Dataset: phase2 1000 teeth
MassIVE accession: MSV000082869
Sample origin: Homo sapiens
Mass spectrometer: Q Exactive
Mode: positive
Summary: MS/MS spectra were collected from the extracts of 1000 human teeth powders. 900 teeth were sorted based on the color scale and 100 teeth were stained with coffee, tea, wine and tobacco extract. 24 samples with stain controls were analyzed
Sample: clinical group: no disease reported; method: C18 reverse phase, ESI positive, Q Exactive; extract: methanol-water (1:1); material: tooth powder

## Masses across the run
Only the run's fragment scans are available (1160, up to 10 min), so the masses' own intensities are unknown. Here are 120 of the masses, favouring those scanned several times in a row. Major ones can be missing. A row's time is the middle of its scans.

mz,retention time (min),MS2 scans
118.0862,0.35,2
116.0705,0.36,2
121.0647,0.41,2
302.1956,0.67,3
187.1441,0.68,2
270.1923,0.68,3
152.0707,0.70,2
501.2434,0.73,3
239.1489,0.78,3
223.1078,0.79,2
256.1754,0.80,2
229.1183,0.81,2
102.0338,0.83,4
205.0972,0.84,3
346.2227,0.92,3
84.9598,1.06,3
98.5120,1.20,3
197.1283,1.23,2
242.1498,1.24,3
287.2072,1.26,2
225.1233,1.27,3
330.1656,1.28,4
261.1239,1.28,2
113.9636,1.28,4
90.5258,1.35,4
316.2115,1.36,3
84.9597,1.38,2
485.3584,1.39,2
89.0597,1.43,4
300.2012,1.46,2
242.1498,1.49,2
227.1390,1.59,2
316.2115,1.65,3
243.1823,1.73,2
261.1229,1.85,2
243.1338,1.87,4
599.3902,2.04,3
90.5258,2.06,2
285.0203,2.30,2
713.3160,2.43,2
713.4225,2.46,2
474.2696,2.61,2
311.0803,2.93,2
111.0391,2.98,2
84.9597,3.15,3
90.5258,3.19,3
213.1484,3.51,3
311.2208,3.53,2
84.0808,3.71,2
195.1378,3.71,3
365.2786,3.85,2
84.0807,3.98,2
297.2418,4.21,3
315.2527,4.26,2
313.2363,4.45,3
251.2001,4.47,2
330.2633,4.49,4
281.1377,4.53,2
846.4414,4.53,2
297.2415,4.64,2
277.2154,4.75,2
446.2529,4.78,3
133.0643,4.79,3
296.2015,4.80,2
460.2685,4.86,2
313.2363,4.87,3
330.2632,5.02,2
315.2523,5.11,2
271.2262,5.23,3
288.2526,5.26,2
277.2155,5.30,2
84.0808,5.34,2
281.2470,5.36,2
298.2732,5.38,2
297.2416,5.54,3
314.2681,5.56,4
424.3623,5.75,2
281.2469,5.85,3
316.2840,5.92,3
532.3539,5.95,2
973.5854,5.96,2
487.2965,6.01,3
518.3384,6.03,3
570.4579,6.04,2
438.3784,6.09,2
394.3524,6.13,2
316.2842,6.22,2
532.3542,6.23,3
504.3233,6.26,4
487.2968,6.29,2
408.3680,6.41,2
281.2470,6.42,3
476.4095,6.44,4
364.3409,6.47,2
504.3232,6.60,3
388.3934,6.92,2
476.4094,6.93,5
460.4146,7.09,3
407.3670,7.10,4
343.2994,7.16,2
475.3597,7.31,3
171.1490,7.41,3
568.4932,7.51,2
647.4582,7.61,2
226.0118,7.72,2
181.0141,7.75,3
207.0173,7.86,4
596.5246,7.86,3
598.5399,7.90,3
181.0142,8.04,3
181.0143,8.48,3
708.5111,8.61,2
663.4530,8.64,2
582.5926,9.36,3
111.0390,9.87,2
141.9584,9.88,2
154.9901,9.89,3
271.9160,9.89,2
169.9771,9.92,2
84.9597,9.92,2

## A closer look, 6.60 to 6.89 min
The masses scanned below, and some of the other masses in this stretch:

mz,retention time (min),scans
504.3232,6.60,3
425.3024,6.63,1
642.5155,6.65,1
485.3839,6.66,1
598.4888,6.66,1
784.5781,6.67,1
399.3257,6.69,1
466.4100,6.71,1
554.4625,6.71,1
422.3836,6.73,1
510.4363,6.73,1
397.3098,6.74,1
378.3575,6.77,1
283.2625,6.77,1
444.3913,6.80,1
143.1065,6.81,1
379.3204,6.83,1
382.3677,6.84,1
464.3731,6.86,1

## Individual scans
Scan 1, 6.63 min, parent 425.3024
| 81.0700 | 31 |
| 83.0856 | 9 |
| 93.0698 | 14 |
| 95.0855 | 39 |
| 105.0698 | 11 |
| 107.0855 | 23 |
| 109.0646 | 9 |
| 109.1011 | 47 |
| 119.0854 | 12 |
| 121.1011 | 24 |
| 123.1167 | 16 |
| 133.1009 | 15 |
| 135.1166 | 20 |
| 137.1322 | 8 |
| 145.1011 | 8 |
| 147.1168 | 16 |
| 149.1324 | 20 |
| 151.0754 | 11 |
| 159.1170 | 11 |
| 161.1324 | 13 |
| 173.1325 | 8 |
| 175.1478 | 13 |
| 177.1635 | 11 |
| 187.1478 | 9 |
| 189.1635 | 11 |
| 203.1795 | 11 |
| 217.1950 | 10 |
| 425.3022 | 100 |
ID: By mass alone: 173.1325 C13H17+, 161.1324 C12H17+, 159.1170 C12H15+, 149.1324 C11H17+, 147.1168 C11H15+, 145.1011 C11H13+, 137.1322 C10H17+, 135.1166 C10H15+, 133.1009 C10H13+, 123.1167 C9H15+, 121.1011 C9H13+, 119.0854 C9H11+, 109.1011 C8H13+, 109.0646 C7H9O+, 107.0855 C8H11+, 105.0698 C8H9+, 95.0855 C7H11+, 93.0698 C7H9+, 83.0856 C6H11+, 81.0700 C6H9+. Candidate ion formulas, none certain: C21H46O6P+, score 0.44; C28H41O3+, score 0.42. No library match.

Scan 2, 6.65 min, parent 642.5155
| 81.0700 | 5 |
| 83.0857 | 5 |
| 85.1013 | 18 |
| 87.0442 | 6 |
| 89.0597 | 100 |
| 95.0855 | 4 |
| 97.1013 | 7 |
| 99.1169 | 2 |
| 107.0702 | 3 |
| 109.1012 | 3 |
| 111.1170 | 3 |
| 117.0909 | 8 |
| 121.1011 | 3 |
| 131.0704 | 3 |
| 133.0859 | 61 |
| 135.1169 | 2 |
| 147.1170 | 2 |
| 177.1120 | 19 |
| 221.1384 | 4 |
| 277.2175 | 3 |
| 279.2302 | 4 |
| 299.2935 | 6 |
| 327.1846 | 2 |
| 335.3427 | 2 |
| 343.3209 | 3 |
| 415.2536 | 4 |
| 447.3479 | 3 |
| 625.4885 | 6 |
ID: Tentatively CCCCCCCCCCCCCCCOCCOCCOCCOCCOCCOCCOCCOCCOCCO or a related isomer (C33H68O10, [M+NH4]+). Confidence 0.50. Class: Organooxygen compounds.
Peaks:
81.0700 = C6H9+
83.0857 = C6H11+
85.1013 = C6H13+
87.0442 = C4H7O2+
89.0597 = C4H9O2+
97.1013 = C7H13+
117.0909 = C6H13O2+
133.0859 = C6H13O3+
177.1120 = C8H17O4+
299.2935 = C19H39O2+
415.2536 = C18H39O10+
625.4885 = C33H69O10+ (NH3 lost)

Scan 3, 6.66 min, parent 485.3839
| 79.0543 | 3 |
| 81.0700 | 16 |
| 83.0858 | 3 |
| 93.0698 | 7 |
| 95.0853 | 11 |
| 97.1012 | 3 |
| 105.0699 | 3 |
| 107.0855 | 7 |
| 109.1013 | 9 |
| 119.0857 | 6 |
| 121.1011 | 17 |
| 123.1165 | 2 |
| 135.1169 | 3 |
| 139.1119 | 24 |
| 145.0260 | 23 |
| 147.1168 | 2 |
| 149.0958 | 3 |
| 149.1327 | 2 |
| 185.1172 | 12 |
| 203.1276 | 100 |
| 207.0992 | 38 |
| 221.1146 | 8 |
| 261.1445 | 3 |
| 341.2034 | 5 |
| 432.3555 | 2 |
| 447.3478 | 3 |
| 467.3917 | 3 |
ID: By mass alone: 139.1119 C9H15O+, 121.1011 C9H13+, 119.0857 C9H11+, 109.1013 C8H13+, 107.0855 C8H11+, 95.0853 C7H11+, 93.0698 C7H9+, 81.0700 C6H9+. No formula scored well. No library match.

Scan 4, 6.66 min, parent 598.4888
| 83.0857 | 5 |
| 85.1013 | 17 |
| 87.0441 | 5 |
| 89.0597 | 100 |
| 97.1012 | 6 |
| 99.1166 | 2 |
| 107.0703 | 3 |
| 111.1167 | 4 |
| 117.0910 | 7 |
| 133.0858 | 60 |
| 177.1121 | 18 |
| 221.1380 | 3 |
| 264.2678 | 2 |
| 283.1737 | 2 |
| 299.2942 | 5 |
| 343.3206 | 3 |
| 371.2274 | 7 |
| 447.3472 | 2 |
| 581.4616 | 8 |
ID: Tentatively CCCCCCCCCCCCCCCOCCOCCOCCOCCOCCOCCOCCOCCO or a related isomer (C31H64O9, [M+NH4]+). Confidence 0.68. Class: Organooxygen compounds.
Peaks:
83.0857 = C6H11+
85.1013 = C6H13+
87.0441 = C4H7O2+
97.1012 = C7H13+
117.0910 = C6H13O2+
299.2942 = C19H39O2+
371.2274 = C16H35O9+
581.4616 = C31H65O9+ (NH3 lost)

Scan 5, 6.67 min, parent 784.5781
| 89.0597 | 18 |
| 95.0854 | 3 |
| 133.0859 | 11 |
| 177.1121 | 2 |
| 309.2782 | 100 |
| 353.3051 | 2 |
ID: Ion C40H82NO13+, likely [M+NH4]+ of C40H78O13; structure open. Confidence 0.98.
Peaks:
89.0597 = C4H9O2+
133.0859 = C6H13O3+
309.2782 = C20H37O2+
Possible structures for C40H78O13 [M+NH4]+ (probability):
CCCCCCCCC=CCCCCCCCC(=O)OCCOCCOCCOCCOCCOCCOCCOCCOCCOCCOCCO (in silico): 0.20
other: 0.80

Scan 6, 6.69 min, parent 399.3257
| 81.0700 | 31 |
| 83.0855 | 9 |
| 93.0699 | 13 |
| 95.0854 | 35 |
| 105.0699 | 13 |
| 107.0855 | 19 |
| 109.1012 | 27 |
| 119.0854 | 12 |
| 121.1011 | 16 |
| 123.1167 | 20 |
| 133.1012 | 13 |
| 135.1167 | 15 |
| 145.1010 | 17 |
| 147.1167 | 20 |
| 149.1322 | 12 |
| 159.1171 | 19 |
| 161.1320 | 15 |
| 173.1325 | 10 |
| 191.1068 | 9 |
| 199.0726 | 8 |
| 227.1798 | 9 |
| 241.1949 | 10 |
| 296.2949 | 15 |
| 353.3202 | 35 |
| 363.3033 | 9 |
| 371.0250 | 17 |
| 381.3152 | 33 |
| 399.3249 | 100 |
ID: The ion is C27H43O2+. Confidence 0.98.
Peaks:
81.0700 = C6H9+
83.0855 = C6H11+
93.0699 = C7H9+
95.0854 = C7H11+
105.0699 = C8H9+
107.0855 = C8H11+
109.1012 = C8H13+
119.0854 = C9H11+
121.1011 = C9H13+
123.1167 = C9H15+
133.1012 = C10H13+
135.1167 = C10H15+
145.1010 = C11H13+
147.1167 = C11H15+
149.1322 = C11H17+
159.1171 = C12H15+
161.1320 = C12H17+
173.1325 = C13H17+
191.1068 = C12H15O2+
227.1798 = C17H23+
241.1949 = C18H25+
353.3202 = C26H41+ (CH2O2 lost)
363.3033 = C27H39+ (2 H2O lost)
381.3152 = C27H41O+ (H2O lost)
399.3249 = C27H43O2+ (precursor)

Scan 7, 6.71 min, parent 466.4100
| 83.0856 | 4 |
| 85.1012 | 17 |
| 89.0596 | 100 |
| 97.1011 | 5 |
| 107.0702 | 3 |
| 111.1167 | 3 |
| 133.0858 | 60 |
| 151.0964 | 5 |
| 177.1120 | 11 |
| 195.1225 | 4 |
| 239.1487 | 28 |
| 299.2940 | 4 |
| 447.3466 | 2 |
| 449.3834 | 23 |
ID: Tentatively CCCCCCCCCCCCCCCOCCOCCOCCOCCOCCO or a related isomer (C25H52O6, [M+NH4]+). Confidence 0.54. Class: Organooxygen compounds.
Peaks:
85.1012 = C6H13+
97.1011 = C7H13+
151.0964 = C6H15O4+
239.1487 = C10H23O6+
449.3834 = C25H53O6+ (NH3 lost)

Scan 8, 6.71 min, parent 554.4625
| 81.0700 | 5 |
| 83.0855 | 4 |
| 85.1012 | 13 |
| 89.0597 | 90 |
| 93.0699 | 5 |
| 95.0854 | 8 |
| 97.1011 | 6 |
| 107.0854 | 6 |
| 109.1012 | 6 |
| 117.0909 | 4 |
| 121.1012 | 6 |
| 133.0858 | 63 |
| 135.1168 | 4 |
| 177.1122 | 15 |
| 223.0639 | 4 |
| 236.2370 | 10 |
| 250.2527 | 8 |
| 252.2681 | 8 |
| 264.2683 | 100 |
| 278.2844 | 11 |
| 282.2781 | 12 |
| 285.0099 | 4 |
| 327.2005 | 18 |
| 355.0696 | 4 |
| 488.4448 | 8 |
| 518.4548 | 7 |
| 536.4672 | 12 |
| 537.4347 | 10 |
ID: The ion is C29H64NO8+. Confidence 1.00.
Peaks:
81.0700 = C6H9+
85.1012 = C6H13+
93.0699 = C7H9+
95.0854 = C7H11+
97.1011 = C7H13+
107.0854 = C8H11+
109.1012 = C8H13+
121.1012 = C9H13+
236.2370 = C16H30N+
250.2527 = C17H32N+
252.2681 = C17H34N+
264.2683 = C18H34N+
278.2844 = C19H36N+
282.2781 = C18H36NO+
327.2005 = C14H31O8+
537.4347 = C29H61O8+ (NH3 lost)

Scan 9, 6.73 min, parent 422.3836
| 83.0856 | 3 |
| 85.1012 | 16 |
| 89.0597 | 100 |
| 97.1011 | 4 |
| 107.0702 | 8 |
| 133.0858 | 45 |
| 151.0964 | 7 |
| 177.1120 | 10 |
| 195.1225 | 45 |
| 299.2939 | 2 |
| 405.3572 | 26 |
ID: Tentatively 2-[2-[2-(2-pentadecoxyethoxy)ethoxy]ethoxy]ethanol, CCCCCCCCCCCCCCCOCCOCCOCCOCCO or a related isomer (C23H48O5, [M+NH4]+). Confidence 0.52. Class: Organooxygen compounds.
Peaks:
85.1012 = C6H13+
107.0702 = C4H11O3+
151.0964 = C6H15O4+
195.1225 = C8H19O5+
405.3572 = C23H49O5+ (NH3 lost)

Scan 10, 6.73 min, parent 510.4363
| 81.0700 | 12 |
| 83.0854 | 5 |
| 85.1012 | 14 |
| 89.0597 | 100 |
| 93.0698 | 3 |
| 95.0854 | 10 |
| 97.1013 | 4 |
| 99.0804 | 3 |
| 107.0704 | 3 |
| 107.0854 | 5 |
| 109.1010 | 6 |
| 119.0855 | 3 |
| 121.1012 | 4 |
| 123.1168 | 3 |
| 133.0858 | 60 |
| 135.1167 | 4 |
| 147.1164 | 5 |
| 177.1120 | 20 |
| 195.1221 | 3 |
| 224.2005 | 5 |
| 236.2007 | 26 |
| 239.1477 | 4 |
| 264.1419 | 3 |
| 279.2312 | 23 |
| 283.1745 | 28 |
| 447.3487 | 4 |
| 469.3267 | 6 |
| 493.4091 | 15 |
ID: The ion is C27H60NO7+. Confidence 1.00. Class: Organooxygen compounds.
Peaks:
81.0700 = C6H9+
83.0854 = C6H11+
85.1012 = C6H13+
95.0854 = C7H11+
97.1013 = C7H13+
107.0854 = C8H11+
109.1010 = C8H13+
121.1012 = C9H13+
147.1164 = C11H15+
224.2005 = C14H26NO+
236.2007 = C15H26NO+
239.1477 = C10H23O6+
279.2312 = C18H31O2+
283.1745 = C12H27O7+
493.4091 = C27H57O7+ (NH3 lost)

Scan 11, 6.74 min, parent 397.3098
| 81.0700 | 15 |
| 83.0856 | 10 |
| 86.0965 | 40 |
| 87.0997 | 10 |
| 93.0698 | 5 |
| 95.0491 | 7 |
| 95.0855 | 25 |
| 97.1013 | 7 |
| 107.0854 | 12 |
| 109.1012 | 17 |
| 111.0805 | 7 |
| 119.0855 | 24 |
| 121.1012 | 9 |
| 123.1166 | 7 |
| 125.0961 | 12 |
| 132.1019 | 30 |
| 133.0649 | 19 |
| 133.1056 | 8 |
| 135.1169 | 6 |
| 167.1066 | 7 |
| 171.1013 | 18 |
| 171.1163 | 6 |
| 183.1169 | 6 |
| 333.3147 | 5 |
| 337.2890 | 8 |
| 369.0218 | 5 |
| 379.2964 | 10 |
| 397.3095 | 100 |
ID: Mass differences fit C2H4O2 to 337.2890. By mass alone: 171.1163 C13H15+, 135.1169 C10H15+, 132.1019 C6H14NO2+, 125.0961 C8H13O+, 123.1166 C9H15+, 121.1012 C9H13+, 119.0855 C9H11+, 111.0805 C7H11O+, 109.1012 C8H13+, 107.0854 C8H11+, 97.1013 C7H13+, 95.0855 C7H11+, 95.0491 C6H7O+, 93.0698 C7H9+, 86.0965 C5H12N+, 83.0856 C6H11+, 81.0700 C6H9+. Often a marker: 86.0965 (leucine or isoleucine immonium); isomers are possible. No formula scored well. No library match.

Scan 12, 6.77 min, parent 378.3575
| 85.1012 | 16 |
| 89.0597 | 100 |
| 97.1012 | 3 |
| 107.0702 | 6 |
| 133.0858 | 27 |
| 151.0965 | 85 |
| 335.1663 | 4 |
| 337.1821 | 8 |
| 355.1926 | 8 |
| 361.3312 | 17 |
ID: Tentatively 2-[2-(2-pentadecoxyethoxy)ethoxy]ethanol, CCCCCCCCCCCCCCCOCCOCCOCCO or a related isomer (C21H44O4, [M+NH4]+). Confidence 0.66.
Peaks:
85.1012 = C6H13+
107.0702 = C4H11O3+
151.0965 = C6H15O4+
361.3312 = C21H45O4+ (NH3 lost)

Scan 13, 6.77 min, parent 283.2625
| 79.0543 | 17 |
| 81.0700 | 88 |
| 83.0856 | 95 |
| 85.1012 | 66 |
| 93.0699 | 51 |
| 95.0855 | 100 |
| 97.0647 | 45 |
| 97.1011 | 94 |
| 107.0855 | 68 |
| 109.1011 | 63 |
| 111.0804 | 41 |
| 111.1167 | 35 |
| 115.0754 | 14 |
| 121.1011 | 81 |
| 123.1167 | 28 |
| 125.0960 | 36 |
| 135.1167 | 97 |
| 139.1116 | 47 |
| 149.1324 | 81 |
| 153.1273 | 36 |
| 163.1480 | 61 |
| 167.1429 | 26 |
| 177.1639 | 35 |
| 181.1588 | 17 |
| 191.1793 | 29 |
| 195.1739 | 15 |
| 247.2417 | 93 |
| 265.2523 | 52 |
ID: The ion is C18H35O2+. Confidence 1.00.
Peaks:
79.0543 = C6H7+
81.0700 = C6H9+
83.0856 = C6H11+
85.1012 = C6H13+
93.0699 = C7H9+
95.0855 = C7H11+
97.0647 = C6H9O+
97.1011 = C7H13+
107.0855 = C8H11+
109.1011 = C8H13+
111.0804 = C7H11O+
111.1167 = C8H15+
115.0754 = C6H11O2+
121.1011 = C9H13+
123.1167 = C9H15+
125.0960 = C8H13O+
135.1167 = C10H15+
139.1116 = C9H15O+
149.1324 = C11H17+
153.1273 = C10H17O+
167.1429 = C11H19O+
181.1588 = C12H21O+
195.1739 = C13H23O+ (C5H12O lost)
247.2417 = C18H31+ (2 H2O lost)
265.2523 = C18H33O+ (H2O lost)

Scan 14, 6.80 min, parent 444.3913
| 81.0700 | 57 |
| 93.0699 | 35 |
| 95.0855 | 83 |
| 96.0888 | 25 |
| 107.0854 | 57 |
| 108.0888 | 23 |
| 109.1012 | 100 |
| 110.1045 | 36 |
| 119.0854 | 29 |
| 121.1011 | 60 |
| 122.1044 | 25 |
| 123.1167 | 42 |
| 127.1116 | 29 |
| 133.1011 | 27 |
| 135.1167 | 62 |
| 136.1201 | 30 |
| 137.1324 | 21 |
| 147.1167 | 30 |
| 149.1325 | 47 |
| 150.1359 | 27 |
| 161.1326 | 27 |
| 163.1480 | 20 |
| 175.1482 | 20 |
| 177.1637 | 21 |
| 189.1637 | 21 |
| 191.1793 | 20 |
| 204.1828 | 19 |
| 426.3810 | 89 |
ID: Mass differences fit H2O to 426.3810. By mass alone: 163.1480 C12H19+, 161.1326 C12H17+, 149.1325 C11H17+, 147.1167 C11H15+, 137.1324 C10H17+, 135.1167 C10H15+, 133.1011 C10H13+, 127.1116 C8H15O+, 123.1167 C9H15+, 121.1011 C9H13+, 119.0854 C9H11+, 109.1012 C8H13+, 107.0854 C8H11+, 95.0855 C7H11+, 93.0699 C7H9+, 81.0700 C6H9+. Candidate ion formulas, none certain: C26H51N3NaO+, score 0.15. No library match.

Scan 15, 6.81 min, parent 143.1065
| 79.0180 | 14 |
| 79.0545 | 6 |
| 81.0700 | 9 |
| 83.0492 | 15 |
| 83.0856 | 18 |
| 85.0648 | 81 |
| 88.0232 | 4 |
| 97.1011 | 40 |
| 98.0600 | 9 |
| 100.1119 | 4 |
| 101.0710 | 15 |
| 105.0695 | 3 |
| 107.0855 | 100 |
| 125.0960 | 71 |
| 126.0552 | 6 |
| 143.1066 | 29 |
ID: The ion is C8H15O2+. Confidence 1.00.
Peaks:
79.0545 = C6H7+
81.0700 = C6H9+ (C2H6O2 lost)
83.0492 = C5H7O+ (C3H8O lost)
83.0856 = C6H11+ (C2H4O2 lost)
85.0648 = C5H9O+ (C3H6O lost)
97.1011 = C7H13+ (CH2O2 lost)
107.0855 = C8H11+ (2 H2O lost)
125.0960 = C8H13O+ (H2O lost)
143.1066 = C8H15O2+ (precursor)

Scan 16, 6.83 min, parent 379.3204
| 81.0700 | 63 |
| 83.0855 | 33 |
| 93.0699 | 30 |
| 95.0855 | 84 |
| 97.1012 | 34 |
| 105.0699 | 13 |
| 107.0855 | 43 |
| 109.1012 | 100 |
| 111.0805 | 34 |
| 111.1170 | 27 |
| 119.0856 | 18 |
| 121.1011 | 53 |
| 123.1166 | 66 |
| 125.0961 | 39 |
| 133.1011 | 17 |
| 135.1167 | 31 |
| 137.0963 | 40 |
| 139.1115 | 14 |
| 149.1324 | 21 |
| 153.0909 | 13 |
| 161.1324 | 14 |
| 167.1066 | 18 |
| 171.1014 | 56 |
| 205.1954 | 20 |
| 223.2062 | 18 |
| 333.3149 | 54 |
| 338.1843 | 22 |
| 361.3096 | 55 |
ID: Level 3: related to FA 20:2, with +C4H6O (+70.0419 Da). Formula C24H42O3, [M+H]+. The scaffold is a hypothesis.
Peaks:
81.0700 = C6H9+
83.0855 = C6H11+
93.0699 = C7H9+
95.0855 = C7H11+
97.1012 = C7H13+
105.0699 = C8H9+
107.0855 = C8H11+
109.1012 = C8H13+
111.0805 = C7H11O+
111.1170 = C8H15+
119.0856 = C9H11+
121.1011 = C9H13+
123.1166 = C9H15+
133.1011 = C10H13+
135.1167 = C10H15+
137.0963 = C9H13O+
149.1324 = C11H17+
153.0909 = C9H13O2+
161.1324 = C12H17+
167.1066 = C10H15O2+
361.3096 = C24H41O2+ (H2O lost)

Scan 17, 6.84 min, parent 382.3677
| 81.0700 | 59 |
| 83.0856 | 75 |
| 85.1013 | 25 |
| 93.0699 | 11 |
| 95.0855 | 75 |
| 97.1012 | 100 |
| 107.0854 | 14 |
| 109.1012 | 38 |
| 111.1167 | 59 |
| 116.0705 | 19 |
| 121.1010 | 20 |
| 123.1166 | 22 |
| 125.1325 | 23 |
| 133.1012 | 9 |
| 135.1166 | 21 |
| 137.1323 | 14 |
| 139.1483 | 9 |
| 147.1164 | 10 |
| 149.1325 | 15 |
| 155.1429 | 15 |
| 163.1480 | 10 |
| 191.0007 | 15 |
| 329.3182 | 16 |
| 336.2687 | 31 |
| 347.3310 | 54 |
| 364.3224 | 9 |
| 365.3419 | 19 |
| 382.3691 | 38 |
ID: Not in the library, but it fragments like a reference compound (NCCCCCCCCCCCCCCCC(=O)C1CCCCC1) offset by +44.0262 = +C2H4O. Ion C24H48NO2+, neutral C24H47NO2. The formula is firmer than the structure.
Peaks:
81.0700 = C6H9+
83.0856 = C6H11+
85.1013 = C6H13+
93.0699 = C7H9+
95.0855 = C7H11+
97.1012 = C7H13+
107.0854 = C8H11+
109.1012 = C8H13+
111.1167 = C8H15+
121.1010 = C9H13+
123.1166 = C9H15+
125.1325 = C9H17+
135.1166 = C10H15+
149.1325 = C11H17+
155.1429 = C10H19O+
163.1480 = C12H19+
347.3310 = C24H43O+ (H2O + NH3 lost)
365.3419 = C24H45O2+ (NH3 lost)
382.3691 = C24H48NO2+ (precursor)

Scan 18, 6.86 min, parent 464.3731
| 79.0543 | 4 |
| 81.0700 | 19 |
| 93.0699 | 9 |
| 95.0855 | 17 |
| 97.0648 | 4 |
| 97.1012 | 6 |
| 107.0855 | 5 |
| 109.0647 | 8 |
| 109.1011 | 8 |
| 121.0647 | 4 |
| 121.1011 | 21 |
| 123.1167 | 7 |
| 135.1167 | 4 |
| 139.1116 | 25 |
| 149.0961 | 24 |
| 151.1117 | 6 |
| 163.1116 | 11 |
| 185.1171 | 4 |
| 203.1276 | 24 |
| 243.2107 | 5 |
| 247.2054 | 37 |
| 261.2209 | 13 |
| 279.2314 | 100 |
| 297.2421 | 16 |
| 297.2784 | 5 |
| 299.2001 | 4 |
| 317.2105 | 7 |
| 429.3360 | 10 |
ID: The ion is C28H50NO4+. Confidence 0.97.
Peaks:
81.0700 = C6H9+
93.0699 = C7H9+
95.0855 = C7H11+
97.1012 = C7H13+
107.0855 = C8H11+
109.0647 = C7H9O+
109.1011 = C8H13+
121.0647 = C8H9O+
121.1011 = C9H13+
123.1167 = C9H15+
139.1116 = C9H15O+
149.0961 = C10H13O+
151.1117 = C10H15O+
163.1116 = C11H15O+
203.1276 = C10H19O4+
243.2107 = C18H27+
247.2054 = C17H27O+
261.2209 = C18H29O+
279.2314 = C18H31O2+
297.2421 = C18H33O3+
297.2784 = C19H37O2+
429.3360 = C28H45O3+ (H2O + NH3 lost)

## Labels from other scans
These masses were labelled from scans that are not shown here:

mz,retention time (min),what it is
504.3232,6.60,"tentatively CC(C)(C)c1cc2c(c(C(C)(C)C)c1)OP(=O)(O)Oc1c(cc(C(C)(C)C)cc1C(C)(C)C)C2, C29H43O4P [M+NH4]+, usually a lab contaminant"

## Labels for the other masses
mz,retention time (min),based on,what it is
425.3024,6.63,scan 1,not assigned
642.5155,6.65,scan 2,"tentatively CCCCCCCCCCCCCCCOCCOCCOCCOCCOCCOCCOCCOCCOCCO or an isomer, C33H68O10 [M+NH4]+, usually a lab contaminant"
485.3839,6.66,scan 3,not assigned
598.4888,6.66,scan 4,"tentatively CCCCCCCCCCCCCCCOCCOCCOCCOCCOCCOCCOCCOCCO or an isomer, C31H64O9 [M+NH4]+, usually a lab contaminant"
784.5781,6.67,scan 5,probably C40H78O13 [M+NH4]+
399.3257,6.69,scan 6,C27H43O2+
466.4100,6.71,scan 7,"tentatively CCCCCCCCCCCCCCCOCCOCCOCCOCCOCCO or an isomer, C25H52O6 [M+NH4]+, usually a lab contaminant"
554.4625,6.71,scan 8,"C29H64NO8+, in a PEG-type series, so probably a contaminant"
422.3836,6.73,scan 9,"tentatively 2-[2-[2-(2-pentadecoxyethoxy)ethoxy]ethoxy]ethanol or an isomer, C23H48O5 [M+NH4]+, usually a lab contaminant"
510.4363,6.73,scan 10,"C27H60NO7+, in a PEG-type series, so probably a contaminant"
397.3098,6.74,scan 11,not assigned
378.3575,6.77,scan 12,"tentatively 2-[2-(2-pentadecoxyethoxy)ethoxy]ethanol or an isomer, C21H44O4 [M+NH4]+, usually a lab contaminant"
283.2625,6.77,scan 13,C18H35O2+
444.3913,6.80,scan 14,not assigned
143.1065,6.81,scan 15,C8H15O2+
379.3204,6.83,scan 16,probably C24H42O3 [M+H]+
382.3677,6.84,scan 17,C24H48NO2+
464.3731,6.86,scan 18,C28H50NO4+